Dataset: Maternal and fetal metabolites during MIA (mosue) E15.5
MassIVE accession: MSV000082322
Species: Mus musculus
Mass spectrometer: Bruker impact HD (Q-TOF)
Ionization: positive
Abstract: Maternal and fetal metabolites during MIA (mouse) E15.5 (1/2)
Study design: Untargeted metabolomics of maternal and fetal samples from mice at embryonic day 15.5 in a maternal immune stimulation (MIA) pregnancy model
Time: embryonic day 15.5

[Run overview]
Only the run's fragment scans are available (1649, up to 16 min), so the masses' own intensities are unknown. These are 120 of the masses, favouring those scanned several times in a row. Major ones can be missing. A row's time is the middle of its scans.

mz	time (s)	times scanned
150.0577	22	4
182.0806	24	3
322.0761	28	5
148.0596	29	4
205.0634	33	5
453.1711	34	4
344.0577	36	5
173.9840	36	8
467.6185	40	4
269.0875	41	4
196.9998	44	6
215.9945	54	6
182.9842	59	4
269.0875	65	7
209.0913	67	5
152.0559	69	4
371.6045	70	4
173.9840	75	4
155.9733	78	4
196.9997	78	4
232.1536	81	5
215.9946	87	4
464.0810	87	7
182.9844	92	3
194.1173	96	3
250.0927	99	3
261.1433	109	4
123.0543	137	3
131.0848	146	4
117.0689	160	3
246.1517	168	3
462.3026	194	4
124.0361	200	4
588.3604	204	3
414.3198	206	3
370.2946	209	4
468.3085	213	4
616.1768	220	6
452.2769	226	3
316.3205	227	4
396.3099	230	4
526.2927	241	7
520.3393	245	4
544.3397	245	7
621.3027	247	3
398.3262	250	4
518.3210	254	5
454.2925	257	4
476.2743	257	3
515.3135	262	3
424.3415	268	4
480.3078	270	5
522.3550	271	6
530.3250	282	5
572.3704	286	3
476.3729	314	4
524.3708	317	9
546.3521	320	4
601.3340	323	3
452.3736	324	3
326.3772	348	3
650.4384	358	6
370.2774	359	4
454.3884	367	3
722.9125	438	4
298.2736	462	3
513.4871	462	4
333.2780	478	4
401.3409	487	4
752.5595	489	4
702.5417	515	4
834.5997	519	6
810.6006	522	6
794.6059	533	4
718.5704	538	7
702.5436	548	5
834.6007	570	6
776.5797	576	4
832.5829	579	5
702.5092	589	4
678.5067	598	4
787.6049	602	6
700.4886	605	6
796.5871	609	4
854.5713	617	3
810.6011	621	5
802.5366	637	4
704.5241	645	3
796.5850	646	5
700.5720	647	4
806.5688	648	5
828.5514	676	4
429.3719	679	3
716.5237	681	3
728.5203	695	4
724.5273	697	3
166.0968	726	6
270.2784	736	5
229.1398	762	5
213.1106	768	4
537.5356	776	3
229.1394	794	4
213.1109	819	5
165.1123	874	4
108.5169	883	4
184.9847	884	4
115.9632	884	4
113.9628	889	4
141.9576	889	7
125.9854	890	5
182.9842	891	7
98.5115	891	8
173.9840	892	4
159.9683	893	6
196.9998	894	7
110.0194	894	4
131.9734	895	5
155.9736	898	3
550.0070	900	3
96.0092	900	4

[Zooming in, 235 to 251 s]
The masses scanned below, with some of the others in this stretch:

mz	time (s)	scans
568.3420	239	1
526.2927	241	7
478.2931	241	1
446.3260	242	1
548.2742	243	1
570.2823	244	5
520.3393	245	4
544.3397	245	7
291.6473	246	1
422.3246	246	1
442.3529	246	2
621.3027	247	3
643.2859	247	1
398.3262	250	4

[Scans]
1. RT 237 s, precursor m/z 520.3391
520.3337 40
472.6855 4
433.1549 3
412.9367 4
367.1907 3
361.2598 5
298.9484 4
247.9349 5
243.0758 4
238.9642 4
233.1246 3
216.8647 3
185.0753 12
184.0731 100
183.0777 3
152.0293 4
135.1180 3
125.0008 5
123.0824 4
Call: Tentatively the lipid LPC 18:2 (C26H50NO7P, [M+H]+).
Peak assignments: 520.3337 C26H51NO7P+ (precursor); 184.0731 C5H15NO4P+

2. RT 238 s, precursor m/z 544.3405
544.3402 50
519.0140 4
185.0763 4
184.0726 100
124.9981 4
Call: Tentatively the lipid LPC 20:4 (C28H50NO7P, [M+H]+). A better scan would help confirm this.
Peak assignments: 544.3402 C28H51NO7P+ (precursor); 184.0726 C5H15NO4P+

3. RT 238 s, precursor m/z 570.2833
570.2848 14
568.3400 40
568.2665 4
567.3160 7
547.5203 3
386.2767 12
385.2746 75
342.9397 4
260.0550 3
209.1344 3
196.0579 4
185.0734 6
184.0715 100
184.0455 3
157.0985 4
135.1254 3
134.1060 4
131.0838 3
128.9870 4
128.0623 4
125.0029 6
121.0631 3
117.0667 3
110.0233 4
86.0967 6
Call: Tentative composition C28H45NO9P+. A better scan would help confirm this.

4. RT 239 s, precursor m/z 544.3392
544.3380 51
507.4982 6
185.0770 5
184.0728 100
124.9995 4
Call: Tentatively the lipid LPC 20:4 (C28H50NO7P, [M+H]+). A better scan would help confirm this.
Peak assignments: 544.3380 C28H51NO7P+ (precursor); 184.0728 C5H15NO4P+

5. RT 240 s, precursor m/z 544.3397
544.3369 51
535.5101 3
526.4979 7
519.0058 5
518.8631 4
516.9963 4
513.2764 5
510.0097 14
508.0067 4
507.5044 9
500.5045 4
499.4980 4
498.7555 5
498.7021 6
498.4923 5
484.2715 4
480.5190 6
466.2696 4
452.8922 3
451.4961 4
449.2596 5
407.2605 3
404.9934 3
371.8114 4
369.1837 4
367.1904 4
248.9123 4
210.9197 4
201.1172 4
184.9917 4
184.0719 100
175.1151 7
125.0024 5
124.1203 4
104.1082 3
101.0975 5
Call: Tentatively the lipid LPC 20:4 (C28H50NO7P, [M+H]+).
Peak assignments: 544.3369 C28H51NO7P+ (precursor); 466.2696 C25H41NO5P+; 184.0719 C5H15NO4P+

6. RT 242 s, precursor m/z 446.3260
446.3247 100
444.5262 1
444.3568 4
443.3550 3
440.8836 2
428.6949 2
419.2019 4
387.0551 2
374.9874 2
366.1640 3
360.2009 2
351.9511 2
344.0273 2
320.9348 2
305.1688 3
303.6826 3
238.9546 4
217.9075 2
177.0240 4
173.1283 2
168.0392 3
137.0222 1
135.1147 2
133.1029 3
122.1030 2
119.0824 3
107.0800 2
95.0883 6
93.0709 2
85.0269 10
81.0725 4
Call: Tentative composition C27H44NO4+.

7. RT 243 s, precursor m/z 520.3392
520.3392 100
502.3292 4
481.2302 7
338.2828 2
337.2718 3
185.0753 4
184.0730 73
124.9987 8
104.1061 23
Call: [M+H]+ of LPC 18:2, C26H50NO7P (rule-based lipid annotation).
Peak assignments: 520.3392 C26H51NO7P+ (precursor); 502.3292 C26H49NO6P+ (loss of H2O); 337.2718 C21H37O3+; 184.0730 C5H15NO4P+; 124.9987 C2H6O4P+; 104.1061 C5H14NO+

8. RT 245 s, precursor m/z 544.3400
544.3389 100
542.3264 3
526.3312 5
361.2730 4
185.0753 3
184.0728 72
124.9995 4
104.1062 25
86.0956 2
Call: Fragments are those of a lysophosphatidylcholine. Mass fits LPC 20:4, C28H50NO7P, as [M+H]+.
Peak assignments: 544.3389 C28H51NO7P+ (precursor); 361.2730 C23H37O3+; 184.0728 C5H15NO4P+; 124.9995 C2H6O4P+; 104.1062 C5H14NO+

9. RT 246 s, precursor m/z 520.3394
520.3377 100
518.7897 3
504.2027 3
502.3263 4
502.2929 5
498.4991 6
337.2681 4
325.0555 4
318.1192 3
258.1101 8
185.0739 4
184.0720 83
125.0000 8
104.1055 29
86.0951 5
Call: Fragments are those of a lysophosphatidylcholine. Mass fits LPC 18:2, C26H50NO7P, as [M+H]+.
Peak assignments: 520.3377 C26H51NO7P+ (precursor); 502.3263 C26H49NO6P+ (loss of H2O); 184.0720 C5H15NO4P+; 125.0000 C2H6O4P+; 104.1055 C5H14NO+; 86.0951 C5H12N+

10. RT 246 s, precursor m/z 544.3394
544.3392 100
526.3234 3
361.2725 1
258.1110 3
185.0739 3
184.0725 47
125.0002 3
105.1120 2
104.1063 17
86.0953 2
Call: Lipid: LPC 20:4 (C28H50NO7P, [M+H]+).
Peak assignments: 544.3392 C28H51NO7P+ (precursor); 526.3234 C28H49NO6P+ (loss of H2O); 258.1110 C15H16NO3+; 184.0725 C5H15NO4P+; 125.0002 C2H6O4P+; 104.1063 C5H14NO+

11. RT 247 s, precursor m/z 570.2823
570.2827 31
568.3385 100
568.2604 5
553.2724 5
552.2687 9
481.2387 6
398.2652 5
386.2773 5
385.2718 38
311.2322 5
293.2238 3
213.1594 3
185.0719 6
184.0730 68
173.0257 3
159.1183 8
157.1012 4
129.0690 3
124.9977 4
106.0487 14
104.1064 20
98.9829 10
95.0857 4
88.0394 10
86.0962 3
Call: The ion is C28H45NO9P+.
Peak assignments: 570.2827 C28H45NO9P+ (precursor); 552.2687 C28H43NO8P+ (loss of H2O); 311.2322 C15H36O4P+; 184.0730 C5H15NO4P+; 157.1012 C12H13+; 106.0487 C3H8NO3+; 104.1064 C5H14NO+; 98.9829 H4O4P+; 88.0394 C3H6NO2+

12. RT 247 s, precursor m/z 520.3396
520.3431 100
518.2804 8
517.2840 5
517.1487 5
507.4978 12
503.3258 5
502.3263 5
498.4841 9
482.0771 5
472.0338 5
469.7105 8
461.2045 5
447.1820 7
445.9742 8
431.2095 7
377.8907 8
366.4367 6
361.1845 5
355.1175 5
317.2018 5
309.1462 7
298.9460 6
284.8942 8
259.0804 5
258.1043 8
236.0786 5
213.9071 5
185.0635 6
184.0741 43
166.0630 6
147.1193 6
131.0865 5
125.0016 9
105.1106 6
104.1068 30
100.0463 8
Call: Lipid: LPC 18:2 (C26H50NO7P, [M+H]+).
Peak assignments: 520.3431 C26H51NO7P+ (precursor); 502.3263 C26H49NO6P+ (loss of H2O); 309.1462 C13H26O6P+; 166.0630 C5H13NO3P+; 104.1068 C5H14NO+

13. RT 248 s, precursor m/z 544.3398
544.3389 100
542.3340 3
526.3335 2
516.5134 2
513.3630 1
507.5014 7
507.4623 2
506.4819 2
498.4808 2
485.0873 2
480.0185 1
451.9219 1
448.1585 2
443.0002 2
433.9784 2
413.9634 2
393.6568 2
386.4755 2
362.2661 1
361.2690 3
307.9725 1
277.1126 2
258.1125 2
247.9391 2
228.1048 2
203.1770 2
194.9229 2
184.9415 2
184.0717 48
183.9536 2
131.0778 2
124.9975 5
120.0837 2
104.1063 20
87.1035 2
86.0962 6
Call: LPC 20:4, C28H50NO7P, [M+H]+; lysophosphatidylcholine by its class-specific fragments.
Peak assignments: 258.1125 C15H16NO3+; 184.0717 C5H15NO4P+; 104.1063 C5H14NO+; 86.0962 C5H12N+

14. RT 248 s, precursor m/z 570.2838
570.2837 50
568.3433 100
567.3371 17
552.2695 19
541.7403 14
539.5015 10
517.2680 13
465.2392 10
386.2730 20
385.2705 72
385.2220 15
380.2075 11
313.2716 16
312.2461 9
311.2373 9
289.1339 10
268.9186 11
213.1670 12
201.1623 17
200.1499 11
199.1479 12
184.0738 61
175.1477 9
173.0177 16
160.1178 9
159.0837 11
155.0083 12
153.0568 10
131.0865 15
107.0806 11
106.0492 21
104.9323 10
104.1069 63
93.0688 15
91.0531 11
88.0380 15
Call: Tentative composition C28H45NO9P+.

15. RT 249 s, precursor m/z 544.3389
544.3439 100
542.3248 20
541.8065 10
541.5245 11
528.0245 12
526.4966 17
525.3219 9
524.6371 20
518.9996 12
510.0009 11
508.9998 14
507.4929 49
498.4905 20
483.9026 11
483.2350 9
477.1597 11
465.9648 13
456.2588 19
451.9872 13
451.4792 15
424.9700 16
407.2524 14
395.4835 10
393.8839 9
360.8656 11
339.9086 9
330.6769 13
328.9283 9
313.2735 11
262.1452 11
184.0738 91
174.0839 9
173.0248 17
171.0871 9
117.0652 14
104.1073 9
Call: Lipid: LPC 20:4 (C28H50NO7P, [M+H]+).
Peak assignments: 456.2588 C24H41O6P+•; 407.2524 C20H40O6P+; 313.2735 C19H37O3+; 104.1073 C5H14NO+

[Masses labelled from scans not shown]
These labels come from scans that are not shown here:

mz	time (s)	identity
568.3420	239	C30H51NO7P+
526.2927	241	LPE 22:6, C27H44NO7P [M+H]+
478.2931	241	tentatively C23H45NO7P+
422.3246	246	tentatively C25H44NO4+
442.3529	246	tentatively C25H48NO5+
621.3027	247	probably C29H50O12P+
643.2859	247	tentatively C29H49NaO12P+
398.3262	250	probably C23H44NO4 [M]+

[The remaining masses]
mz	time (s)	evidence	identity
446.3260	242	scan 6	tentatively C27H44NO4+
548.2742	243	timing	probably [M+Na]+ of the molecule that gives 526.2927 (LPE 22:6)
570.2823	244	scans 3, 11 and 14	tentatively C28H45NO9P+
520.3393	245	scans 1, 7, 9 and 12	LPC 18:2, C26H50NO7P [M+H]+
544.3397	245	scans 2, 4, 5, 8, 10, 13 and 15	LPC 20:4, C28H50NO7P [M+H]+
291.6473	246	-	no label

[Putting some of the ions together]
- At 241 s, 2 masses probably come from one molecule, LPE 22:6 (C27H44NO7P): 526.2927 [M+H]+ and 548.2742 [M+Na]+.